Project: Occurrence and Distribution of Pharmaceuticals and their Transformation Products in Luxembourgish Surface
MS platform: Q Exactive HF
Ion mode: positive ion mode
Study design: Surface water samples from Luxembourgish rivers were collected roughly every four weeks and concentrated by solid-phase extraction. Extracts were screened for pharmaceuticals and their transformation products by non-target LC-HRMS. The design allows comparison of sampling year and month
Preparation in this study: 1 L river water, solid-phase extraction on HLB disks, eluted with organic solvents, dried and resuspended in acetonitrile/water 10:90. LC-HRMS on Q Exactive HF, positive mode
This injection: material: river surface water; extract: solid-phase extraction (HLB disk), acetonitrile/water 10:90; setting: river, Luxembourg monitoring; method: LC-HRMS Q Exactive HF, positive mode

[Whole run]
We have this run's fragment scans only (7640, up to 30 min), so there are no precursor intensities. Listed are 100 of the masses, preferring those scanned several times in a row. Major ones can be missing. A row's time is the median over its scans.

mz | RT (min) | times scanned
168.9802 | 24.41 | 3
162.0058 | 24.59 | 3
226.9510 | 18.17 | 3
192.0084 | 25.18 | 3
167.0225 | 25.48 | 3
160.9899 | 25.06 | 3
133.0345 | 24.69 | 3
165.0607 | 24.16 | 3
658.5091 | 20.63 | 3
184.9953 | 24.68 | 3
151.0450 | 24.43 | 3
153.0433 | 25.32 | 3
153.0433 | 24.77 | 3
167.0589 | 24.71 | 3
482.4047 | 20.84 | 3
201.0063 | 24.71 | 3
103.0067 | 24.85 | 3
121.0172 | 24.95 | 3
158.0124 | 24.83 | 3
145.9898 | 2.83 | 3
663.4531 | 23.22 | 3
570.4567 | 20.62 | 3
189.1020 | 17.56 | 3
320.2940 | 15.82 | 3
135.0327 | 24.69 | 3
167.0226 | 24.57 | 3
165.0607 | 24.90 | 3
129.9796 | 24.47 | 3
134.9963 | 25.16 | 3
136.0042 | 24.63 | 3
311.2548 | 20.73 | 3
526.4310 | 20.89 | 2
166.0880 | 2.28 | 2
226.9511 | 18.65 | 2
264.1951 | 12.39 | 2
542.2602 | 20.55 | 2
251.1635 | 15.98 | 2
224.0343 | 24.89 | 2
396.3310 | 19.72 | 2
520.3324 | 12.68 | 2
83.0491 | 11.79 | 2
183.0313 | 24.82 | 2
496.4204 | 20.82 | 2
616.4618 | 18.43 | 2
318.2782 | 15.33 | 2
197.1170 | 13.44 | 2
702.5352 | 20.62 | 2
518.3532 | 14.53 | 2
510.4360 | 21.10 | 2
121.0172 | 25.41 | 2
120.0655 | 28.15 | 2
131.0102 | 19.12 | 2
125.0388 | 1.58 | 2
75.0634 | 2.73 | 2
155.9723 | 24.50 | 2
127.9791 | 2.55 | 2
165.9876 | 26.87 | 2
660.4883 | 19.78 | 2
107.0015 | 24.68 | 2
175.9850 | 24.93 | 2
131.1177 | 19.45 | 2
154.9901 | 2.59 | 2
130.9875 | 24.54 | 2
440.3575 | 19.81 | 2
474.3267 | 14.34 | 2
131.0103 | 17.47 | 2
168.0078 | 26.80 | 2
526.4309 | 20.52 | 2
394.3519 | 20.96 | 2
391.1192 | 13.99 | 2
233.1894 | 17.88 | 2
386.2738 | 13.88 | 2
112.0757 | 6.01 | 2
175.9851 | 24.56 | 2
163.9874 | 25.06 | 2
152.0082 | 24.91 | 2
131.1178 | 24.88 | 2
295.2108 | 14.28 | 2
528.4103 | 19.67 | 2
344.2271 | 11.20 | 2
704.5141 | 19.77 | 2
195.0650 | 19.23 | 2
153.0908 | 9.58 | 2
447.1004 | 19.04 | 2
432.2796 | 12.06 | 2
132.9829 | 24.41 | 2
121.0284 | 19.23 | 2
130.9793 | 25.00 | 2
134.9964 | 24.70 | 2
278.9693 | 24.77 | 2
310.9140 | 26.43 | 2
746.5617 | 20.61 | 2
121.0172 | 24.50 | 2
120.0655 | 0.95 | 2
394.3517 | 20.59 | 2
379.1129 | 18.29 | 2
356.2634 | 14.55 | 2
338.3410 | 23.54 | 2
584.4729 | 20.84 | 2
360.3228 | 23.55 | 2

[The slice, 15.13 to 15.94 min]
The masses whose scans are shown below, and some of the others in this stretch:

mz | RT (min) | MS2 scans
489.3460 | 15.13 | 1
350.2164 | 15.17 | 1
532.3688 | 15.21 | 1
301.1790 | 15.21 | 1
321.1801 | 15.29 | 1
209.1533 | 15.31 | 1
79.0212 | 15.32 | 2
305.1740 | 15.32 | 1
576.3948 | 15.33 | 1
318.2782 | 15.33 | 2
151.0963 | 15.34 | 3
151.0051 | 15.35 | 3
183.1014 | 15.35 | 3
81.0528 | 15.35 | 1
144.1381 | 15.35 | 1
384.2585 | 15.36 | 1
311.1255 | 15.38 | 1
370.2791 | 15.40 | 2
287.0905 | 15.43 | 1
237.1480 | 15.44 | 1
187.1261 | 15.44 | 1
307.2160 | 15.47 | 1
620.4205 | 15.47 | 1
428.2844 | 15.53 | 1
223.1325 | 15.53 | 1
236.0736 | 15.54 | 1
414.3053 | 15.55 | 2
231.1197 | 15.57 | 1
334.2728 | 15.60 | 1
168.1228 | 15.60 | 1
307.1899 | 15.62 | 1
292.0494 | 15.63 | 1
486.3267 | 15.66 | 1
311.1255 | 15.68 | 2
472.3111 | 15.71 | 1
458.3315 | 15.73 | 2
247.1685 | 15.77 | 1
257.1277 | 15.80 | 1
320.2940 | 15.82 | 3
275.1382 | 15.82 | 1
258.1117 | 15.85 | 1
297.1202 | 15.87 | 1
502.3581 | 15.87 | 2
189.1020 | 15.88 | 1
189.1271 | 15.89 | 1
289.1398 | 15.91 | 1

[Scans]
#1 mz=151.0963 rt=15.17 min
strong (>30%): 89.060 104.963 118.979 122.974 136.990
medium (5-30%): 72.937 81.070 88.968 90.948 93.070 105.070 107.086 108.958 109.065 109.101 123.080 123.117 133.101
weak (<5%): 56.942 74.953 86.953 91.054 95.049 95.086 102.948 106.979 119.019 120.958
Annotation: Ion C6H15O4+, likely [M+H]+ of C6H14O4; structure open. Some main peaks are unassigned, so the spectrum may be mixed.

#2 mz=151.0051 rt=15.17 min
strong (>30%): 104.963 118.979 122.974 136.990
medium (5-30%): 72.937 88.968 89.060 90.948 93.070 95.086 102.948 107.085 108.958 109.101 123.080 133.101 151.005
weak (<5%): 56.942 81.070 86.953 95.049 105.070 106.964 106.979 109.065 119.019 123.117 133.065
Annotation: Likely inorganic or metal-containing ion. Confidence 0.80.

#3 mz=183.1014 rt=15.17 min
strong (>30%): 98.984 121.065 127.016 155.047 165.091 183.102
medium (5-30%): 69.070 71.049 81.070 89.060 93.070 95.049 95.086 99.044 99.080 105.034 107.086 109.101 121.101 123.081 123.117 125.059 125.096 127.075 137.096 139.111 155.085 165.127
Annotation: Ion C10H15O3+, likely [M+H]+ of C10H14O3; structure open. Confidence 0.81.
Assigned peaks:
  m/z 183.102 precursor
  m/z 165.091 C10H13O2+ (loss of H2O)
  m/z 139.111 C9H15O+ (loss of CO2)
  m/z 137.096 C9H13O+ (loss of CH2O2)
  m/z 127.075 C7H11O2+ (loss of C3H4O)
  m/z 125.096 C8H13O+ (loss of C2H2O2)
  m/z 125.059 C7H9O2+ (loss of C3H6O)
  m/z 123.081 C8H11O+ (loss of C2H4O2)
  m/z 121.101 C9H13+ (loss of CH2O3)
  m/z 121.065 C8H9O+ (loss of C2H6O2)
  m/z 109.101 C8H13+ (loss of C2H2O3)
  m/z 107.086 C8H11+ (loss of C2H4O3)
  m/z 105.034 C7H5O+
  m/z 99.080 C6H11O+ (loss of C4H4O2)
  m/z 99.044 C5H7O2+ (loss of C5H8O)
  m/z 95.086 C7H11+ (loss of C3H4O3)
  m/z 95.049 C6H7O+ (loss of C4H8O2)
  m/z 93.070 C7H9+ (loss of C3H6O3)
  m/z 89.060 C4H9O2+ (loss of C6H6O)
  m/z 81.070 C6H9+
  m/z 71.049 C4H7O+
  m/z 69.070 C5H9+

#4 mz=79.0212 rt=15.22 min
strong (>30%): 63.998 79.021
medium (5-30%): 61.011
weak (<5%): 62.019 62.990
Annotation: [M+H]+ of C2H6OS: Dimethyl sulfoxide, C[S+](C)[O-]. Confidence 0.90.
Assigned peaks:
  m/z 79.021 precursor
  m/z 61.011 C2H5S+ (loss of H2O)
Ranked candidates for C2H6OS [M+H]+:
  Dimethyl sulfoxide, C[S+](C)[O-] 0.90
  other 0.10

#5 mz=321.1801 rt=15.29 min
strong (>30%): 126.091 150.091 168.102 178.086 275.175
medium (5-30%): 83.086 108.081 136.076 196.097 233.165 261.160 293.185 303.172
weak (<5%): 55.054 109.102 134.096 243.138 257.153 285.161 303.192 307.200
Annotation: Ion C17H25N2O4+, likely [M+H]+ of C17H24N2O4; structure open. Confidence 0.92.
Assigned peaks:
  m/z 303.172 C17H23N2O3+ (loss of H2O)
  m/z 293.185 C16H25N2O3+ (loss of CO)
  m/z 275.175 C16H23N2O2+ (loss of CH2O2)
  m/z 261.160 C15H21N2O2+ (loss of C2H4O2)
  m/z 233.165 C14H21N2O+ (loss of C3H4O3)
  m/z 196.097 C10H14NO3+
  m/z 178.086 C10H12NO2+
  m/z 168.102 C9H14NO2+
  m/z 150.091 C9H12NO+
  m/z 136.076 C8H10NO+
  m/z 126.091 C7H12NO+
  m/z 108.081 C7H10N+
  m/z 83.086 C6H11+

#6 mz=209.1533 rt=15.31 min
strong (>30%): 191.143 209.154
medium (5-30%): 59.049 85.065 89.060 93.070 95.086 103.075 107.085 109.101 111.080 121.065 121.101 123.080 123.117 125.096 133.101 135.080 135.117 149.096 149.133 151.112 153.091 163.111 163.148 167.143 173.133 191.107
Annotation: Ion formula C13H21O2+; adduct and structure open. Confidence 1.00.
Assigned peaks:
  m/z 209.154 precursor
  m/z 191.143 C13H19O+ (loss of H2O)
  m/z 173.133 C13H17+ (loss of 2 H2O)
  m/z 167.143 C11H19O+ (loss of C2H2O)
  m/z 163.148 C12H19+ (loss of CH2O2)
  m/z 163.111 C11H15O+ (loss of C2H6O)
  m/z 153.091 C9H13O2+ (loss of C4H8)
  m/z 151.112 C10H15O+ (loss of C3H6O)
  m/z 149.133 C11H17+ (loss of C2H4O2)
  m/z 149.096 C10H13O+ (loss of C3H8O)
  m/z 135.117 C10H15+ (loss of C3H6O2)
  m/z 135.080 C9H11O+ (loss of C4H10O)
  m/z 133.101 C10H13+ (loss of C3H8O2)
  m/z 125.096 C8H13O+ (loss of C5H8O)
  m/z 123.117 C9H15+ (loss of C4H6O2)
  m/z 123.080 C8H11O+ (loss of C5H10O)
  m/z 121.101 C9H13+ (loss of C4H8O2)
  m/z 121.065 C8H9O+ (loss of C5H12O)
  m/z 111.080 C7H11O+ (loss of C6H10O)
  m/z 109.101 C8H13+
  m/z 107.085 C8H11+
  m/z 103.075 C5H11O2+
  m/z 95.086 C7H11+
  m/z 93.070 C7H9+
  m/z 85.065 C5H9O+
  m/z 59.049 C3H7O+

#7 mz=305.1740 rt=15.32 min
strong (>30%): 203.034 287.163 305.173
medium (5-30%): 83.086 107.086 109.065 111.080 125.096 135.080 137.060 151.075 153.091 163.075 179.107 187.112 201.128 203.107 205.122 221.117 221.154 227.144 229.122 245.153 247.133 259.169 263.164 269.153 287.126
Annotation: Best ion formula, uncertain: C18H25O4+. This scan alone may not settle the call. Confidence 0.82.
Assigned peaks:
  m/z 305.173 precursor
  m/z 287.163 C18H23O3+ (loss of H2O)
  m/z 269.153 C18H21O2+ (loss of 2 H2O)
  m/z 263.164 C16H23O3+ (loss of C2H2O)
  m/z 259.169 C17H23O2+ (loss of CH2O2)
  m/z 247.133 C15H19O3+ (loss of C3H6O)
  m/z 245.153 C16H21O2+ (loss of C2H4O2)
  m/z 229.122 C15H17O2+ (loss of C3H8O2)
  m/z 227.144 C16H19O+ (loss of C2H6O3)
  m/z 221.154 C14H21O2+ (loss of C4H4O2)
  m/z 221.117 C13H17O3+ (loss of C5H8O)
  m/z 205.122 C13H17O2+
  m/z 203.107 C13H15O2+
  m/z 201.128 C14H17O+
  m/z 187.112 C13H15O+
  m/z 179.107 C11H15O2+
  m/z 163.075 C10H11O2+
  m/z 153.091 C9H13O2+
  m/z 151.075 C9H11O2+
  m/z 137.060 C8H9O2+
  m/z 135.080 C9H11O+
  m/z 125.096 C8H13O+
  m/z 111.080 C7H11O+
  m/z 109.065 C7H9O+
  m/z 107.086 C8H11+
  m/z 83.086 C6H11+
Ranked candidates for C18H24O4 [M+H]+:
  CC(=O)C=CC=C(C)C(=O)CC12OC1(C)CC(=O)CC2(C)C (in silico) 0.08
  CC(C=CC1(O)C(C)=C(C2CC2)C(=O)CC1(C)C)=CC(=O)O 0.07
  other 0.85

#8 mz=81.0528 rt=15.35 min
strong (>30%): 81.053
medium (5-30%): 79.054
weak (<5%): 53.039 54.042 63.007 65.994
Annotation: Best ion formula, uncertain: C5H6N+. What was isolated is the M+1 isotope of that ion.

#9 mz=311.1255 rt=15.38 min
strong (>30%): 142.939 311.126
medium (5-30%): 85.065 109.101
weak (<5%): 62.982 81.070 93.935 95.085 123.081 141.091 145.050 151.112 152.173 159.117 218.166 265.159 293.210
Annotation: Best ion formula, uncertain: C17H20NaO4+. This ion alone may not settle the call. Some main peaks are unassigned, so the spectrum may be mixed.

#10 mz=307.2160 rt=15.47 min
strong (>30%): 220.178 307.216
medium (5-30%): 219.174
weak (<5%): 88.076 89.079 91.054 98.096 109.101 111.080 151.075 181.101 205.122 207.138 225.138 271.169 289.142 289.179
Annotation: Small ions: 91.054 C7H7+, 88.076 C4H10NO+. No formula scored well. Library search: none.

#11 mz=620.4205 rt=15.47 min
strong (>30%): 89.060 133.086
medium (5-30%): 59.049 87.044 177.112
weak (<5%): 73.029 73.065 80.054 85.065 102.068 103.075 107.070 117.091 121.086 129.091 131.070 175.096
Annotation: Ion C28H62NO13+, likely [M+NH4]+ of C28H58O13; structure open. Confidence 0.81. Class: Organooxygen compounds.
Assigned peaks:
  m/z 177.112 C8H17O4+
  m/z 133.086 C6H13O3+
  m/z 131.070 C6H11O3+
  m/z 89.060 C4H9O2+
  m/z 87.044 C4H7O2+
  m/z 59.049 C3H7O+
Ranked candidates for C28H58O13 [M+NH4]+:
  COCCOCCOCCOCCOCCOCCOCCOCCOCCOCCOCCOCCOC(C)C 0.10
  other 0.90

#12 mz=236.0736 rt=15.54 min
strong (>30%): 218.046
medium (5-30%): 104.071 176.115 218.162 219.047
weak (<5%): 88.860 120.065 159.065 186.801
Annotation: Best ion formula, uncertain: C12H14NO2S+. This ion alone may not settle the call. Some main peaks are unassigned, so the spectrum may be mixed.

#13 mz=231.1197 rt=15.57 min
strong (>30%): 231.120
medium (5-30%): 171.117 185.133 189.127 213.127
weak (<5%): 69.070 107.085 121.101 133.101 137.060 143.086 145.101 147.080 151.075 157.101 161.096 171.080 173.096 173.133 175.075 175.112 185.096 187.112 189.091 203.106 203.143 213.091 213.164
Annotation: Small ions: 173.133 C13H17+, 171.117 C13H15+, 157.101 C12H13+, 145.101 C11H13+, 143.086 C11H11+, 133.101 C10H13+, 121.101 C9H13+, 107.085 C8H11+, 69.070 C5H9+. No formula scored well. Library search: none.

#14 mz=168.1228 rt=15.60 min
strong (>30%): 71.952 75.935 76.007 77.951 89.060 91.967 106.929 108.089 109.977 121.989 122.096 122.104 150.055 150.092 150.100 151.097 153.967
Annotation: Best ion formula, uncertain: C6H18NO4+. This ion alone may not settle the call.

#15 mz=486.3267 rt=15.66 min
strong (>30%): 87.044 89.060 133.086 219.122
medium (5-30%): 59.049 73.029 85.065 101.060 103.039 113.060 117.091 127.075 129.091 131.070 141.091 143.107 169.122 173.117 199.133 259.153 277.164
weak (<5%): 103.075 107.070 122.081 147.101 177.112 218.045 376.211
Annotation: Small ions: 103.039 C4H7O3+, 89.060 C4H9O2+, 87.044 C4H7O2+, 73.029 C3H5O2+, 59.049 C3H7O+. Often a marker: 89.060 (polyethylene glycol unit); isomers are possible. Tentative formulas, best first: C22H48NO10+ 0.16. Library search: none. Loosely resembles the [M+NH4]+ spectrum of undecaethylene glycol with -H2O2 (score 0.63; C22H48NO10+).

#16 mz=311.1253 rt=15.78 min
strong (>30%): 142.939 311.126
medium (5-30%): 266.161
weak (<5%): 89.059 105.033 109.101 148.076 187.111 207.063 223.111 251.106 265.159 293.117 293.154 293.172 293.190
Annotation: Best ion formula, uncertain: C14H19N2O6+. This spectrum alone may not be enough to confirm it. Some main peaks are unassigned, so the spectrum may be mixed.

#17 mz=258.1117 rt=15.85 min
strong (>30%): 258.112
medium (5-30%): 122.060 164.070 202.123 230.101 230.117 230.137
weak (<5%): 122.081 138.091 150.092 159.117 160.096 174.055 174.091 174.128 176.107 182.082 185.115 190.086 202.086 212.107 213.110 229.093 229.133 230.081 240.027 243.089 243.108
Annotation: Ion C15H16NO3+, likely [M+H]+ of C15H15NO3; structure open. Confidence 0.74.
Assigned peaks:
  m/z 258.112 precursor
  m/z 230.117 C14H16NO2+ (loss of CO)
  m/z 230.081 C13H12NO3+ (loss of C2H4)
  m/z 212.107 C14H14NO+ (loss of CH2O2)
  m/z 202.123 C13H16NO+ (loss of C2O2)
  m/z 202.086 C12H12NO2+ (loss of C3H4O)
  m/z 190.086 C11H12NO2+ (loss of C4H4O)
  m/z 182.082 C9H12NO3+ (loss of C6H4)
  m/z 174.128 C12H16N+ (loss of C3O3)
  m/z 174.091 C11H12NO+ (loss of C4H4O2)
  m/z 164.070 C9H10NO2+ (loss of C6H6O)
  m/z 159.117 C12H15+ (loss of C3HNO3)
  m/z 150.092 C9H12NO+
  m/z 138.091 C8H12NO+
  m/z 122.060 C7H8NO+

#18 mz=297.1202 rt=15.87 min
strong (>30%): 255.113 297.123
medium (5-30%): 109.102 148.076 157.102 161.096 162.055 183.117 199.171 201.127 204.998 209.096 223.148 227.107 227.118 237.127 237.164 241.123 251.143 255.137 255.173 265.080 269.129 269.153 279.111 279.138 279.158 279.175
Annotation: Ion C15H18N2NaO3+, likely [M+Na]+ of C15H18N2O3; structure open. This ion alone may not settle the call. Confidence 0.75.
Assigned peaks:
  m/z 297.123 precursor
  m/z 279.111 C15H16N2NaO2+ (loss of H2O)
  m/z 255.113 C15H15N2O2+
  m/z 227.118 C14H15N2O+ (loss of CH3NaO2)
  m/z 227.107 C15H15O2+ (loss of H3N2NaO)
  m/z 209.096 C15H13O+
  m/z 201.127 C14H17O+ (loss of CHN2NaO2)
  m/z 183.117 C14H15+
  m/z 162.055 C9H8NO2+
  m/z 161.096 C11H13O+
  m/z 157.102 C12H13+
  m/z 148.076 C9H10NO+
  m/z 109.102 C8H13+

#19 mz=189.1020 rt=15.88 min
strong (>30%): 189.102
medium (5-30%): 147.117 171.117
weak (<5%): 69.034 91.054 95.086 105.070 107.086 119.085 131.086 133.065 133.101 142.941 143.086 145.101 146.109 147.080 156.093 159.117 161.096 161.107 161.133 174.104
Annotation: Best ion formula, uncertain: C11H13N2O+. This scan alone may not settle the call.

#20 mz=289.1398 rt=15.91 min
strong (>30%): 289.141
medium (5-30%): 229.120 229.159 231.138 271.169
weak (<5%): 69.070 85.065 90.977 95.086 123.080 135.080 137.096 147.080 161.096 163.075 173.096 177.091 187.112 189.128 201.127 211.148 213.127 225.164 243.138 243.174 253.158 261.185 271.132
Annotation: Best ion formula, uncertain: C15H22NaO4+. Confidence 0.76.
Assigned peaks:
  m/z 289.141 precursor
  m/z 271.132 C15H20NaO3+ (loss of H2O)
  m/z 243.138 C14H20NaO2+ (loss of CH2O2)
  m/z 231.138 C15H19O2+
  m/z 229.120 C13H18NaO2+ (loss of C2H4O2)
  m/z 213.127 C15H17O+
  m/z 201.127 C14H17O+
  m/z 189.128 C13H17O+
  m/z 187.112 C13H15O+
  m/z 177.091 C11H13O2+
  m/z 173.096 C12H13O+
  m/z 163.075 C10H11O2+
  m/z 161.096 C11H13O+
  m/z 147.080 C10H11O+
  m/z 137.096 C9H13O+
  m/z 135.080 C9H11O+
  m/z 123.080 C8H11O+
  m/z 95.086 C7H11+
  m/z 85.065 C5H9O+
  m/z 69.070 C5H9+

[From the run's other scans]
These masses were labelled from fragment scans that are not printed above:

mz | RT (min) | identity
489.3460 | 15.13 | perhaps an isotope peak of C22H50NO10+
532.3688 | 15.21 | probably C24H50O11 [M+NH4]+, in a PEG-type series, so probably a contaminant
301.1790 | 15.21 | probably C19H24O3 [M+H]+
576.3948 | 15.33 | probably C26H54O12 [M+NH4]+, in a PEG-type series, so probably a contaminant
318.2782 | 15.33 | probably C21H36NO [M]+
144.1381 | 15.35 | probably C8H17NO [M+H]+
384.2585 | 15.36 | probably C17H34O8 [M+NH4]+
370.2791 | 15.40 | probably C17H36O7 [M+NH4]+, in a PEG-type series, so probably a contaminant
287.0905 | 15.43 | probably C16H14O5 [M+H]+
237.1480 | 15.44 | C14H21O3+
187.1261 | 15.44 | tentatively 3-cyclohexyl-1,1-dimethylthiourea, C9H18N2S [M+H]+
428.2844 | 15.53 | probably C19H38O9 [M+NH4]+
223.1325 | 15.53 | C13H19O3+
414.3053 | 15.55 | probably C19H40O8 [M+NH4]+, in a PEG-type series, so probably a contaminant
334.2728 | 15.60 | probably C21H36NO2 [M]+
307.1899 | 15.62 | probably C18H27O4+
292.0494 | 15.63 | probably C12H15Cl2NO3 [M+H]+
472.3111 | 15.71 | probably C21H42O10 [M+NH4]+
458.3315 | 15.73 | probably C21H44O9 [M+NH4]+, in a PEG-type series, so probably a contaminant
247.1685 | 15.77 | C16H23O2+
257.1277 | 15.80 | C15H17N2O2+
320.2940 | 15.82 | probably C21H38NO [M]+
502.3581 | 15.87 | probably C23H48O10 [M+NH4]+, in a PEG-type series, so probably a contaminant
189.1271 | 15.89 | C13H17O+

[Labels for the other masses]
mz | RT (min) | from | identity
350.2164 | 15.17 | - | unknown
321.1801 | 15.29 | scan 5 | probably C17H24N2O4 [M+H]+
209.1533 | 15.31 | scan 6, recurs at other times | C13H21O2+ (perhaps background, or a peak's tail)
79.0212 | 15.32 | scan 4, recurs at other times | Dimethyl sulfoxide, C2H6OS [M+H]+, usually a lab contaminant (perhaps background, or a peak's tail)
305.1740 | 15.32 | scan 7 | tentatively C18H25O4+
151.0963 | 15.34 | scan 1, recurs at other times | probably C6H14O4 [M+H]+ (the spectrum may be mixed) (perhaps background, or a peak's tail)
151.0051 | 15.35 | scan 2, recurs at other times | probably an inorganic or metal-containing ion (perhaps background, or a peak's tail)
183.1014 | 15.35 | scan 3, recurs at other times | probably C10H14O3 [M+H]+ (perhaps background, or a peak's tail)
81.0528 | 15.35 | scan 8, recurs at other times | perhaps an isotope peak of C5H6N+ (perhaps background, or a peak's tail)
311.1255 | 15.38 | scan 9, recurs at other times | tentatively C17H20NaO4+ (the spectrum may be mixed) (perhaps background, or a peak's tail)
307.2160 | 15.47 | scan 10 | unknown
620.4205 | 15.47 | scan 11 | probably C28H58O13 [M+NH4]+, in a PEG-type series, so probably a contaminant
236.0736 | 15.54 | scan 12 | tentatively C12H14NO2S+ (the spectrum may be mixed)
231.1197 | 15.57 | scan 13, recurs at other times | unknown (perhaps background, or a peak's tail)
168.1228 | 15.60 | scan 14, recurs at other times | tentatively C6H18NO4+ (perhaps background, or a peak's tail)
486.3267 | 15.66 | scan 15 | unknown
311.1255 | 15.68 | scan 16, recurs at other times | tentatively C14H19N2O6+ (the spectrum may be mixed) (perhaps background, or a peak's tail)
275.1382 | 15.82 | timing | probably [M+NH4]+ of the molecule that gives 258.1117 (C15H15NO3)
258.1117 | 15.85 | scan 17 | probably C15H15NO3 [M+H]+
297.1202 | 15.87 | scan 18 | probably C15H18N2O3 [M+Na]+
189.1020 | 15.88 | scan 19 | tentatively C11H13N2O+
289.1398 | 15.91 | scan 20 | tentatively C15H22NaO4+

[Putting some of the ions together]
- At 15.85 min, 2 masses probably come from one molecule, C15H15NO3: 258.1117 [M+H]+ and 275.1382 [M+NH4]+.